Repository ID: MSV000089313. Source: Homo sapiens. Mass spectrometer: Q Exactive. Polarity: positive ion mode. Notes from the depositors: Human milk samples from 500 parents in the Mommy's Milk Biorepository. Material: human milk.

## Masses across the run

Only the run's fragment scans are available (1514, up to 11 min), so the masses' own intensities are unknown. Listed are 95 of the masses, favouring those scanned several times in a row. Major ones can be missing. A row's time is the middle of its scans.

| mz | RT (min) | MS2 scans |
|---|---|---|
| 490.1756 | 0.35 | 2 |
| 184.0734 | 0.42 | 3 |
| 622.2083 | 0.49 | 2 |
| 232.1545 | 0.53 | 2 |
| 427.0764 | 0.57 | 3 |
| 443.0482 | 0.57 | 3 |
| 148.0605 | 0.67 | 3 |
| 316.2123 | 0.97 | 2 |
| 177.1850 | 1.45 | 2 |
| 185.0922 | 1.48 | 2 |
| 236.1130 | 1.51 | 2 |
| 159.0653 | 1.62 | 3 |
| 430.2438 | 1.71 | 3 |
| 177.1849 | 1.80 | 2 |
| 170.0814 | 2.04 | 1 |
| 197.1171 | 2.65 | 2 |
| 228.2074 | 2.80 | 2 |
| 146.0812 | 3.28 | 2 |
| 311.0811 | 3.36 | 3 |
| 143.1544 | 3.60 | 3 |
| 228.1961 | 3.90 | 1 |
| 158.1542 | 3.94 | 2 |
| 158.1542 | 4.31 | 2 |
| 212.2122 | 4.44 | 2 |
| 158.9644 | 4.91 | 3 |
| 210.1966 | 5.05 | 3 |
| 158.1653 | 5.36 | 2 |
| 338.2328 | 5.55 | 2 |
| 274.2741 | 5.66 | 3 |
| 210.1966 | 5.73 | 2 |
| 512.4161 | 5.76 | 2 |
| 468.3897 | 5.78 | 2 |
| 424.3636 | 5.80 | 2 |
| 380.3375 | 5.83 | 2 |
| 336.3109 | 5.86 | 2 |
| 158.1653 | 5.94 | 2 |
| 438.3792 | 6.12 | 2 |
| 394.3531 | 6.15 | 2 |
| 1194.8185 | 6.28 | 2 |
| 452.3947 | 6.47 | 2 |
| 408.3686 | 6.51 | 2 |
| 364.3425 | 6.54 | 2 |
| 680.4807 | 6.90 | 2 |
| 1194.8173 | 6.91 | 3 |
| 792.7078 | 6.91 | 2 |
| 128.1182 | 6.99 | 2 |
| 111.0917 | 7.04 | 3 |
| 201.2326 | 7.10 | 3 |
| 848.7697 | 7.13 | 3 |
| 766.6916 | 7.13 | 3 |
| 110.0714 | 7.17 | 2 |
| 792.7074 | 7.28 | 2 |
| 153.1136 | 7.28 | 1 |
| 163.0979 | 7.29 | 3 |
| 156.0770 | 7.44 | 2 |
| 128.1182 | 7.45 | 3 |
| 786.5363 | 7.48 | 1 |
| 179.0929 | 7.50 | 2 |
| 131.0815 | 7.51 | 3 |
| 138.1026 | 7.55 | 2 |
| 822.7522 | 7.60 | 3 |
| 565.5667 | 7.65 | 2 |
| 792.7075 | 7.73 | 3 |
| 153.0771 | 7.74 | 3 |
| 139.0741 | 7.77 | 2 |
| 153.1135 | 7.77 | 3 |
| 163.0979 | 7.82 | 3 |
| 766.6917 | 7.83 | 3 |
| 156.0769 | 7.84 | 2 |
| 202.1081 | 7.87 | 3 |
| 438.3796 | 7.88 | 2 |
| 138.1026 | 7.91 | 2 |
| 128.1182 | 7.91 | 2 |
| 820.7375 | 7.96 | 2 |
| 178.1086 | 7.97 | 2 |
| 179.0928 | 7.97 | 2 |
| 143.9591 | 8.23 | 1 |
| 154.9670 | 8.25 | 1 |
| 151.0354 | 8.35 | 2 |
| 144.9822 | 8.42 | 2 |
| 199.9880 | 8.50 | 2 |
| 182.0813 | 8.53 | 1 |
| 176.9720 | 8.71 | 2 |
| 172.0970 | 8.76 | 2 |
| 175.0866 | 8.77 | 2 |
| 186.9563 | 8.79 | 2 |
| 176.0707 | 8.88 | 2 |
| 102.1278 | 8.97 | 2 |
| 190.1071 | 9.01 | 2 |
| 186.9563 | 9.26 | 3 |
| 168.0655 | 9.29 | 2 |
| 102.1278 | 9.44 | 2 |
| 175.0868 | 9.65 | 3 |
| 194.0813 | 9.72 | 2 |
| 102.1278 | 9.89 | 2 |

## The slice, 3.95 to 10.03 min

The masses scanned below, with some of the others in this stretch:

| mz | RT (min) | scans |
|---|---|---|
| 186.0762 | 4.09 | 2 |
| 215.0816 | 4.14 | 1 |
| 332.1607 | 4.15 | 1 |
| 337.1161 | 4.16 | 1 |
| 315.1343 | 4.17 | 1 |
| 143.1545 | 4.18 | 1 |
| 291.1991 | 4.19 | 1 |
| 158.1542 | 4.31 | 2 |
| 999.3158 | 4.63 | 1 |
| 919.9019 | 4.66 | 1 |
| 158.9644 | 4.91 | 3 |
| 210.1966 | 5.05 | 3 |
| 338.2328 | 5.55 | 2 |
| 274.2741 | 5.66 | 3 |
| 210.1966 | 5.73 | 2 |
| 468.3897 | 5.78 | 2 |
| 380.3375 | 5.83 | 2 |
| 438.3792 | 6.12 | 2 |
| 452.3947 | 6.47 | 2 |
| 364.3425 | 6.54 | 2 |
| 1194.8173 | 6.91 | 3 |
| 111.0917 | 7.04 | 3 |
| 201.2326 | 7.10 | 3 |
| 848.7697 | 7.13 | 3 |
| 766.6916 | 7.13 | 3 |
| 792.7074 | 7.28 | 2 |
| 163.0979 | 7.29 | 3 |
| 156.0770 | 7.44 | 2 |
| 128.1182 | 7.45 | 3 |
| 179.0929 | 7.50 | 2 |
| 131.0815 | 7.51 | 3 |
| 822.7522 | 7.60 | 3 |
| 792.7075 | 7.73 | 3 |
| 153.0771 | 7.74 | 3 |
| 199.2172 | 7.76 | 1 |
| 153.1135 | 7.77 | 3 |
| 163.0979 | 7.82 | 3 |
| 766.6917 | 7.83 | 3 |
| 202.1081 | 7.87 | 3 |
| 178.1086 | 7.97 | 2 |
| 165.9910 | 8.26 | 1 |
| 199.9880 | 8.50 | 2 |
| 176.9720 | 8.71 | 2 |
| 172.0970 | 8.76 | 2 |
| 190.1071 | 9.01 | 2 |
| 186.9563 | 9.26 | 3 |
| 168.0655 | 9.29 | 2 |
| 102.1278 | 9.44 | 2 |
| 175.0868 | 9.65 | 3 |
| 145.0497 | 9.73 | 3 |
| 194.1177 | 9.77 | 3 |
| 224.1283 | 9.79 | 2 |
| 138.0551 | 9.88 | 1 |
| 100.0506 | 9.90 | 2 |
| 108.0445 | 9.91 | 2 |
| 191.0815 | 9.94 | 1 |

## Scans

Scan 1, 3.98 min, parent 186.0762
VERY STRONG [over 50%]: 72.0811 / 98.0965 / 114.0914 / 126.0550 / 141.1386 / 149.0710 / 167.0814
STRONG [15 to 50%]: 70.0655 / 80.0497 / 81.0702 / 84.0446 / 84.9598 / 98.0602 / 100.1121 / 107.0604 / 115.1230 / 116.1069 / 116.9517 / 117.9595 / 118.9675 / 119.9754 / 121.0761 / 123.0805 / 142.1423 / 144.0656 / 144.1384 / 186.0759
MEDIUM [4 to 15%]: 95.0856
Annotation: Tentative composition C8H12NO4+.

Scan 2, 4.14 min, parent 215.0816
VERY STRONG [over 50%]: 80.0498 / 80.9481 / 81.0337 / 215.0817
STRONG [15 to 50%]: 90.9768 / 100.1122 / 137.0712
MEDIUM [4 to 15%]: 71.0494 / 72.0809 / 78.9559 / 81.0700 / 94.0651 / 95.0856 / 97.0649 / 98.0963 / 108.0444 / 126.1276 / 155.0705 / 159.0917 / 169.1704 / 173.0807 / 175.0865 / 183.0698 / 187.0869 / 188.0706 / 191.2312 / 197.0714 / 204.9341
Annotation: Composition C12H11N2O2+; not identified further. This scan alone may not settle the call.

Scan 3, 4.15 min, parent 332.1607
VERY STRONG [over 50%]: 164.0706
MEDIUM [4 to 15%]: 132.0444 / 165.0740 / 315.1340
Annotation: [M+NH4]+ of C17H18N2O4, probably COC(=O)Nc1ccc(Cc2ccc(NC(=O)OC)cc2)cc1. (p = 0.80).
Structure candidates for C17H18N2O4 [M+NH4]+, most likely first:
  0.80 COC(=O)Nc1ccc(Cc2ccc(NC(=O)OC)cc2)cc1
  0.20 something else
Peaks:
  315.1340 = C17H19N2O4+ (NH3 lost)
  164.0706 = C9H10NO2+ from *Cc1ccc(NC(=O)OC)cc1
  132.0444 = C8H6NO+

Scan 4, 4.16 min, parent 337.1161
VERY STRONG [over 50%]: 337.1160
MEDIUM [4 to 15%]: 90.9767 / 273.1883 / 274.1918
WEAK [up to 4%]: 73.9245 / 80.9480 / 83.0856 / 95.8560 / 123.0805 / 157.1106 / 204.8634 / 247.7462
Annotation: Appears at about the same time as scan 3, and together they fit one molecule, C17H18N2O4, as [M+NH4]+ there and [M+Na]+ here. The ion is then C17H18N2NaO4+.

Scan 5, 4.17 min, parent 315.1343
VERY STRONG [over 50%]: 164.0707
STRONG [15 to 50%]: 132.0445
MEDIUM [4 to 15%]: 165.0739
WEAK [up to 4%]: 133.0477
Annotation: Appears at about the same time as scan 3, and together they fit one molecule, C17H18N2O4, as [M+NH4]+ there and [M+H]+ here. [M+H]+ of C17H18N2O4, probably COC(=O)Nc1ccc(Cc2ccc(NC(=O)OC)cc2)cc1. (p = 0.74).
Structure candidates for C17H18N2O4 [M+H]+, most likely first:
  0.74 COC(=O)Nc1ccc(Cc2ccc(NC(=O)OC)cc2)cc1
  0.26 something else
Peaks:
  164.0707 = C9H10NO2+ from *Cc1ccc(NC(=O)OC)cc1
  132.0445 = C8H6NO+ (C9H13NO3 lost)

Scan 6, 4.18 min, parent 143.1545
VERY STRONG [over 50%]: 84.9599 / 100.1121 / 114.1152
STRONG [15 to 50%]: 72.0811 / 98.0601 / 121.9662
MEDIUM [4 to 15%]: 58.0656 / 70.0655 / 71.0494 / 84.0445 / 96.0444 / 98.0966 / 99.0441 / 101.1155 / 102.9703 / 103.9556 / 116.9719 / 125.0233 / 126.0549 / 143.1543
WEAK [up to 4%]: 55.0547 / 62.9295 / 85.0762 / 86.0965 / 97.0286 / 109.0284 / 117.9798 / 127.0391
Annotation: Likely formula C8H18N2 ([M+H]+, ion C8H19N2+). (p = 0.81).
Peaks:
  143.1543 = precursor
  100.1121 = C6H14N+ (C2H5N lost)
  98.0966 = C6H12N+ (C2H7N lost)
  72.0811 = C4H10N+ (C4H9N lost)
  70.0655 = C4H8N+ (C4H11N lost)
  58.0656 = C3H8N+ (C5H11N lost)

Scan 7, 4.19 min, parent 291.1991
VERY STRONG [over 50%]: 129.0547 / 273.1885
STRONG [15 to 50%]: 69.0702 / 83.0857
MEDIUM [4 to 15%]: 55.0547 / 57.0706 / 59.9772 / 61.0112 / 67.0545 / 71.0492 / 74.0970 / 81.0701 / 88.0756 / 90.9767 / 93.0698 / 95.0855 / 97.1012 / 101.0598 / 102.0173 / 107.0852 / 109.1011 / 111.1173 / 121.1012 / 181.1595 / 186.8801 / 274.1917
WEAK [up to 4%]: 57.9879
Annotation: Likely formula C15H30O3S ([M+H]+, ion C15H31O3S+). (p = 0.81).
Peaks:
  273.1885 = C15H29O2S+ (H2O lost)
  181.1595 = C12H21O+
  129.0547 = C6H9O3+
  121.1012 = C9H13+
  111.1173 = C8H15+ (C7H16O3S lost)
  109.1011 = C8H13+
  107.0852 = C8H11+
  101.0598 = C5H9O2+ (C10H22OS lost)
  97.1012 = C7H13+ (C8H18O3S lost)
  95.0855 = C7H11+
  93.0698 = C7H9+
  83.0857 = C6H11+
  81.0701 = C6H9+
  71.0492 = C4H7O+
  69.0702 = C5H9+
  67.0545 = C5H7+
  61.0112 = C2H5S+
  57.0706 = C4H9+
  55.0547 = C4H7+

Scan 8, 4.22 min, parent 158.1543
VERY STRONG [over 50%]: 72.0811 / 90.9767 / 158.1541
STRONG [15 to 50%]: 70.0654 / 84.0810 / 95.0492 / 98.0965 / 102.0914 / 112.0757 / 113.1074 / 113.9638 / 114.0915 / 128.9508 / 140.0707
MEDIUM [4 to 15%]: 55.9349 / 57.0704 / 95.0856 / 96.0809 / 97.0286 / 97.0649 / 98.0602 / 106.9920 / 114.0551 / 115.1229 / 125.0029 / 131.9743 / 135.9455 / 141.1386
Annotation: Likely formula C9H19NO ([M+H]+, ion C9H20NO+).

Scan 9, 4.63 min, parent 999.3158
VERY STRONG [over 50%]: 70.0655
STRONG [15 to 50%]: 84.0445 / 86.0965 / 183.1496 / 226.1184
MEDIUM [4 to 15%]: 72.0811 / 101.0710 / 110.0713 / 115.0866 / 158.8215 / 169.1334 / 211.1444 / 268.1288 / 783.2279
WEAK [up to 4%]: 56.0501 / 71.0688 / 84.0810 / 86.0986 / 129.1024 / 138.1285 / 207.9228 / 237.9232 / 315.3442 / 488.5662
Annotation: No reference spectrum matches. No formula scored well. By mass alone: 169.1334 C9H17N2O+, 115.0866 C5H11N2O+, 110.0713 C5H8N3+, 101.0710 C4H9N2O+, 86.0965 C5H12N+, 84.0445 C4H6NO+, 72.0811 C4H10N+, 70.0655 C4H8N+. Often a marker: 86.0965 (leucine or isoleucine immonium), 84.0445 (glutamate or glutamine fragment), 70.0655 (proline immonium); isomers are possible.

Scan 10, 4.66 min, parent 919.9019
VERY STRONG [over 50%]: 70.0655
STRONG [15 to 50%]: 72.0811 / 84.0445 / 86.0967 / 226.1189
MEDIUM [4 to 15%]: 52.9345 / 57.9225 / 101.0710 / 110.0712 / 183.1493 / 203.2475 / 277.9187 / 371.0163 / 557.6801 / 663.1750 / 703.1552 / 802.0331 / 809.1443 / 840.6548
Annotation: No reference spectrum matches. No formula scored well. By mass alone: 110.0712 C5H8N3+, 101.0710 C4H9N2O+, 86.0967 C5H12N+, 84.0445 C4H6NO+, 72.0811 C4H10N+, 70.0655 C4H8N+. Often a marker: 86.0967 (leucine or isoleucine immonium), 84.0445 (glutamate or glutamine fragment), 70.0655 (proline immonium); isomers are possible.

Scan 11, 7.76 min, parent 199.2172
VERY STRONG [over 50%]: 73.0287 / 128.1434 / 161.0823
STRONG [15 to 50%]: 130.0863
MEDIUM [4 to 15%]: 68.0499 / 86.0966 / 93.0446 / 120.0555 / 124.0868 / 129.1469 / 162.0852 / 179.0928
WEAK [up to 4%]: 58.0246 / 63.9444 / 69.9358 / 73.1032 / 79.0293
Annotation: Tentative composition C12H27N2+. Much of the strong signal is not assigned to this ion.

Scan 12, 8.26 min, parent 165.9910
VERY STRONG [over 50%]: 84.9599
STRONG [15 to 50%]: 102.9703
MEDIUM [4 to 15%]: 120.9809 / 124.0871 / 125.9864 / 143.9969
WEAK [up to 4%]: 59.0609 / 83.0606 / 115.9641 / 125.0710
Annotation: Likely inorganic or metal-containing ion. (p = 0.80)

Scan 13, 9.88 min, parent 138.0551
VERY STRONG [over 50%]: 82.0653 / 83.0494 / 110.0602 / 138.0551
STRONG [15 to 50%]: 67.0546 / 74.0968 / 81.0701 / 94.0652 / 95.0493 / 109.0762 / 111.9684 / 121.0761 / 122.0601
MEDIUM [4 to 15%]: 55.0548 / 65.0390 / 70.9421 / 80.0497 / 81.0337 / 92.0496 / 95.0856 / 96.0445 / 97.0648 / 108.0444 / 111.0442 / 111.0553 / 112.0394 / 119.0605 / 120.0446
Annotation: Composition C7H8NO2+; not identified further. (p = 0.99).
Peaks:
  138.0551 = precursor
  120.0446 = C7H6NO+ (H2O lost)
  112.0394 = C5H6NO2+ (C2H2 lost)
  111.0442 = C6H7O2+ (HCN lost)
  110.0602 = C6H8NO+ (CO lost)
  108.0444 = C6H6NO+ (CH2O lost)
  96.0445 = C5H6NO+ (C2H2O lost)
  95.0493 = C6H7O+ (HNCO lost)
  94.0652 = C6H8N+ (CO2 lost)
  92.0496 = C6H6N+ (CH2O2 lost)
  83.0494 = C5H7O+ (C2HNO lost)
  82.0653 = C5H8N+ (C2O2 lost)
  81.0337 = C5H5O+ (C2H3NO lost)
  80.0497 = C5H6N+ (C2H2O2 lost)
  67.0546 = C5H7+ (C2HNO2 lost)
  65.0390 = C5H5+ (C2H3NO2 lost)
  55.0548 = C4H7+ (C3HNO2 lost)

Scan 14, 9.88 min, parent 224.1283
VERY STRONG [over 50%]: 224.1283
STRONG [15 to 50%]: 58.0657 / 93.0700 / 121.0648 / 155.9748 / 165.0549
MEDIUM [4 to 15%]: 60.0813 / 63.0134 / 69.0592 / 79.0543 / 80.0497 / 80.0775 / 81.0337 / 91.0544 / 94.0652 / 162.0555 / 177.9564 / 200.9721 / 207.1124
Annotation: Composition C12H18NO3+; not identified further. (p = 1.00).
Peaks:
  224.1283 = precursor
  165.0549 = C9H9O3+ (C3H9N lost)
  162.0555 = C9H8NO2+
  121.0648 = C8H9O+ (C4H9NO2 lost)
  94.0652 = C6H8N+ (C6H10O3 lost)
  93.0700 = C7H9+ (C5H9NO3 lost)
  91.0544 = C7H7+ (C5H11NO3 lost)
  81.0337 = C5H5O+ (C7H13NO2 lost)
  80.0497 = C5H6N+ (C7H12O3 lost)
  79.0543 = C6H7+ (C6H11NO3 lost)
  60.0813 = C3H10N+ (C9H8O3 lost)
  58.0657 = C3H8N+ (C9H10O3 lost)

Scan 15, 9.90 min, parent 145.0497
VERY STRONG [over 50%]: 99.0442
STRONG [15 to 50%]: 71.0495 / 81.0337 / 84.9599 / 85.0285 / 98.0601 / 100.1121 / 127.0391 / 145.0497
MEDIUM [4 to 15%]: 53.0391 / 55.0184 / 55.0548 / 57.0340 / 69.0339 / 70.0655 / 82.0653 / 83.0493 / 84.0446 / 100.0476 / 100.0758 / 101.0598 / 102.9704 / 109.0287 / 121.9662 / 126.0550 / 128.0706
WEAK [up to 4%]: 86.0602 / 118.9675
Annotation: Composition C6H9O4+; not identified further. (p = 1.00).
Peaks:
  145.0497 = precursor
  127.0391 = C6H7O3+ (H2O lost)
  109.0287 = C6H5O2+ (2 H2O lost)
  101.0598 = C5H9O2+ (CO2 lost)
  99.0442 = C5H7O2+ (CH2O2 lost)
  85.0285 = C4H5O2+ (C2H4O2 lost)
  83.0493 = C5H7O+ (CH2O3 lost)
  81.0337 = C5H5O+ (CH2O2 + H2O lost)
  71.0495 = C4H7O+ (C2H2O3 lost)
  69.0339 = C4H5O+ (C2H4O3 lost)
  57.0340 = C3H5O+ (C3H4O3 lost)
  55.0548 = C4H7+ (C2H2O4 lost)
  55.0184 = C3H3O+ (C3H6O3 lost)
  53.0391 = C4H5+ (C2H4O4 lost)

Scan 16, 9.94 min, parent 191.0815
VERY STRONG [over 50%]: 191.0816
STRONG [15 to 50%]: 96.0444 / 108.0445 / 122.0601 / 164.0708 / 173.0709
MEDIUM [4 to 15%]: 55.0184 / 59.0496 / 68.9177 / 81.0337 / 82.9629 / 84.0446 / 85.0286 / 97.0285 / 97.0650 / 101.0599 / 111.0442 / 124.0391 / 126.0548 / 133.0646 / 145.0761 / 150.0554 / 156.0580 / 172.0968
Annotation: Composition C10H11N2O2+; not identified further. (p = 0.99).
Peaks:
  191.0816 = precursor
  173.0709 = C10H9N2O+ (H2O lost)
  164.0708 = C9H10NO2+ (HCN lost)
  150.0554 = C8H8NO2+ (C2H3N lost)
  145.0761 = C9H9N2+ (CH2O2 lost)
  133.0646 = C9H9O+ (CH2N2O lost)
  126.0548 = C6H8NO2+ (C4H3N lost)
  124.0391 = C6H6NO2+ (C4H5N lost)
  122.0601 = C7H8NO+ (C3H3NO lost)
  111.0442 = C6H7O2+ (C4H4N2 lost)
  108.0445 = C6H6NO+ (C4H5NO lost)
  97.0650 = C6H9O+ (C4H2N2O lost)
  97.0285 = C5H5O2+ (C5H6N2 lost)
  96.0444 = C5H6NO+ (C5H5NO lost)
  85.0286 = C4H5O2+ (C6H6N2 lost)
  84.0446 = C4H6NO+ (C6H5NO lost)
  81.0337 = C5H5O+ (C5H6N2O lost)
  59.0496 = C3H7O+ (C7H4N2O lost)
  55.0184 = C3H3O+ (C7H8N2O lost)

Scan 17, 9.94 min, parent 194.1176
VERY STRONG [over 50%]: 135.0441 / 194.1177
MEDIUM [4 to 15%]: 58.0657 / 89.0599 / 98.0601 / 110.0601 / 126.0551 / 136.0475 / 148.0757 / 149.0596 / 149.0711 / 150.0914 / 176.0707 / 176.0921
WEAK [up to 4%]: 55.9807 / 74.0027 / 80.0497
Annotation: Composition C11H16NO2+; not identified further. (p = 0.99).
Structure candidates, most likely first:
  0.17 (3-carboxyphenyl)methyl-trimethylazanium, C[N+](C)(C)Cc1cccc(C(=O)O)c1 as [M]+
  0.15 (4-carboxyphenyl)methyl-trimethylazanium, C[N+](C)(C)Cc1ccc(C(=O)O)cc1 as [M]+
  0.08 1,3-Benzodioxolylbutanamine, CCC(N)Cc1ccc2c(c1)OCO2 as [M+H]+
  0.03 C[N+](C)(C)Cc1ccc2c(c1)OCO2 as [M]+ (in silico)
  0.57 something else
Peaks:
  194.1177 = precursor
  150.0914 = C9H12NO+ (C2H4O lost)
  149.0596 = C9H9O2+ (C2H7N lost)
  148.0757 = C9H10NO+ (C2H6O lost)
  135.0441 = C8H7O2+ (C3H9N lost)
  126.0551 = C6H8NO2+ (C5H8 lost)
  110.0601 = C6H8NO+ (C5H8O lost)
  98.0601 = C5H8NO+ (C6H8O lost)
  80.0497 = C5H6N+ (C6H10O2 lost)
  58.0657 = C3H8N+ (C8H8O2 lost)

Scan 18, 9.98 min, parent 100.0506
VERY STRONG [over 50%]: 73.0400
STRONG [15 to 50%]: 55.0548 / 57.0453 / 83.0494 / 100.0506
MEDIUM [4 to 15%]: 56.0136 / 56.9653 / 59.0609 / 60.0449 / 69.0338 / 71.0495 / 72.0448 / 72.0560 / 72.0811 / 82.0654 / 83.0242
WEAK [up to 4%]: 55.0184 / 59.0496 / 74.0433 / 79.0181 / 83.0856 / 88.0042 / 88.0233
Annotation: Likely formula C3H5N3O ([M+H]+, ion C3H6N3O+). (p = 0.98).
Structure candidates for C3H5N3O [M+H]+, most likely first:
  0.13 cyanomethylurea, N#CCNC(N)=O
  0.07 5-amino-1H-imidazol-4-ol, Nc1[nH]cnc1O
  0.06 N=C1OC(=N)C1N (in silico)
  0.05 4-amino-1,3-dihydroimidazol-2-one, Nc1c[nH]c(=O)[nH]1
  0.05 2,5-dihydro-1H-1,3,5-triazin-6-one, O=C1NC=NCN1
  0.64 something else
Peaks:
  100.0506 = precursor
  83.0242 = C3H3N2O+ (NH3 lost)
  73.0400 = C2H5N2O+ (HCN lost)
  60.0449 = C2H6NO+ (CN2 lost)
  57.0453 = C2H5N2+ (HNCO lost)
  56.0136 = C2H2NO+ (CH4N2 lost)

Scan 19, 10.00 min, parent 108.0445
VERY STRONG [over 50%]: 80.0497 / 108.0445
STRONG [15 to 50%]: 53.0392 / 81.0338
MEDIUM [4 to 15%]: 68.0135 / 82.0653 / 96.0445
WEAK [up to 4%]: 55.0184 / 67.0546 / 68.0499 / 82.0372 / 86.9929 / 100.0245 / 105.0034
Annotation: Composition C6H6NO+; not identified further. (p = 0.99).
Structure candidates, most likely first:
  0.06 3-amino-4-hydroxycyclohexa-2,5-dien-1-one, NC1=CC(=O)C=CC1O as [M+H-H2O]+
  0.05 Pyridine-3-carbaldehyde, O=Cc1cccnc1 as [M+H]+
  0.89 something else
Peaks:
  108.0445 = precursor
  81.0338 = C5H5O+ (HCN lost)
  80.0497 = C5H6N+ (CO lost)
  68.0135 = C3H2NO+ (C3H4 lost)
  55.0184 = C3H3O+ (C3H3N lost)
  53.0392 = C4H5+ (C2HNO lost)

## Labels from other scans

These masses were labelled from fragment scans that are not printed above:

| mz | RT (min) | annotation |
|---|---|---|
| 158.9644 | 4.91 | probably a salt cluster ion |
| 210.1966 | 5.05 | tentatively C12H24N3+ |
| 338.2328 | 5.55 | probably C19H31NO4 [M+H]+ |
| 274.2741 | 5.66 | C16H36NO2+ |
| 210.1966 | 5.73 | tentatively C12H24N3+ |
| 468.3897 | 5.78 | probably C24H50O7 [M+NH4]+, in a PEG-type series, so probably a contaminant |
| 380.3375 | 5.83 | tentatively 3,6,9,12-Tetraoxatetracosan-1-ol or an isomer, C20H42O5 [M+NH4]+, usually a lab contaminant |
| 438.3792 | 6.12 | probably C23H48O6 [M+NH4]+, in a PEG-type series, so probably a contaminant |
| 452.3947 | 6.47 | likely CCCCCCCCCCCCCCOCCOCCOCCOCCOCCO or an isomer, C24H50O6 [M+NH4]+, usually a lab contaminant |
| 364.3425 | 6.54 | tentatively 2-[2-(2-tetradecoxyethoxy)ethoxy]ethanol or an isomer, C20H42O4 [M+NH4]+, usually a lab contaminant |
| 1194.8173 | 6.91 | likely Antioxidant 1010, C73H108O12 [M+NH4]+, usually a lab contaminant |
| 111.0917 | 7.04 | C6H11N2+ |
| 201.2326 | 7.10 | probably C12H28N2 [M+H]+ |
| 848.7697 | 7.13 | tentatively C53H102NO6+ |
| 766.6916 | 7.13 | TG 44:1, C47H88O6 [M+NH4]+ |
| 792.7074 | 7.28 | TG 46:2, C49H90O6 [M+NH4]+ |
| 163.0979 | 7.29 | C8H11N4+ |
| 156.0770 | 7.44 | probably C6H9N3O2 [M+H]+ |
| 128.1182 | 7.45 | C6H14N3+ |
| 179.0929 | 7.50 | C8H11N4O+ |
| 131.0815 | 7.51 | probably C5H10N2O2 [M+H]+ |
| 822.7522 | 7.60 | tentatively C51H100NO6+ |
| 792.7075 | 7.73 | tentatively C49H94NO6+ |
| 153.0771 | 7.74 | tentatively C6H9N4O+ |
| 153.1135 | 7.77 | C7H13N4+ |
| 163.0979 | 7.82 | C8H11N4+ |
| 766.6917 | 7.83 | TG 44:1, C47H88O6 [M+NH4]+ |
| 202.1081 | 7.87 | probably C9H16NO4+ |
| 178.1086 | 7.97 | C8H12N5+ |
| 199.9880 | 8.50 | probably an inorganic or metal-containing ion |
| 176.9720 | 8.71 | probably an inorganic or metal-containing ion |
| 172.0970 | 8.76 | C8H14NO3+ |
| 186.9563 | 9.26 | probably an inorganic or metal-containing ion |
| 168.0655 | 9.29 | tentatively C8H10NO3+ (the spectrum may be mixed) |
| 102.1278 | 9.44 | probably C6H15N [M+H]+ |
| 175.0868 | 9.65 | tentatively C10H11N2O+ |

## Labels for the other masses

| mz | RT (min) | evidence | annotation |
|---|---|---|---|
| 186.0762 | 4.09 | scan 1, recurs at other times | tentatively C8H12NO4+ (perhaps background, or a peak's tail) |
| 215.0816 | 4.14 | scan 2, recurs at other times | probably C12H11N2O2+ (perhaps background, or a peak's tail) |
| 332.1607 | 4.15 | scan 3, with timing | probably [M+NH4]+ of the molecule that gives 315.1343 (likely COC(=O)Nc1ccc(Cc2ccc(NC(=O)OC)cc2)cc1), usually a lab contaminant |
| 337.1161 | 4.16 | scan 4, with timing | probably [M+Na]+ of the molecule that gives 315.1343 (likely COC(=O)Nc1ccc(Cc2ccc(NC(=O)OC)cc2)cc1), usually a lab contaminant |
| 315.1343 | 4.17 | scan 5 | likely COC(=O)Nc1ccc(Cc2ccc(NC(=O)OC)cc2)cc1, C17H18N2O4 [M+H]+, usually a lab contaminant |
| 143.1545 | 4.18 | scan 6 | probably C8H18N2 [M+H]+ |
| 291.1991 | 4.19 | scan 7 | probably C15H30O3S [M+H]+ |
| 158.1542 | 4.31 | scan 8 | probably C9H19NO [M+H]+ |
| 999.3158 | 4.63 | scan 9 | unknown |
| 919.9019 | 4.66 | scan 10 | unknown |
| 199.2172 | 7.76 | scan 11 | tentatively C12H27N2+ (the spectrum may be mixed) |
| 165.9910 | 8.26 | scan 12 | probably an inorganic or metal-containing ion |
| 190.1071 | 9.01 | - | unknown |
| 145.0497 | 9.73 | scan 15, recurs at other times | C6H9O4+ (perhaps background, or a peak's tail) |
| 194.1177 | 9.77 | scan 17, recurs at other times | C11H16NO2+ (perhaps background, or a peak's tail) |
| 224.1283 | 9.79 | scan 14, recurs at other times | C12H18NO3+ (perhaps background, or a peak's tail) |
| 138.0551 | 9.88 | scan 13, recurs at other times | C7H8NO2+ (perhaps background, or a peak's tail) |
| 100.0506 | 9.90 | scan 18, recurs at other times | probably C3H5N3O [M+H]+ (perhaps background, or a peak's tail) |
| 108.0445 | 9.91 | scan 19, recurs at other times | C6H6NO+ (perhaps background, or a peak's tail) |
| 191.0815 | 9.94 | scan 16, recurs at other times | C10H11N2O2+ (perhaps background, or a peak's tail) |

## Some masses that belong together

- At 4.17 min, 3 masses probably come from one molecule, likely COC(=O)Nc1ccc(Cc2ccc(NC(=O)OC)cc2)cc1 (C17H18N2O4), usually a lab contaminant: 315.1343 [M+H]+, 337.1161 [M+Na]+ and 332.1607 [M+NH4]+.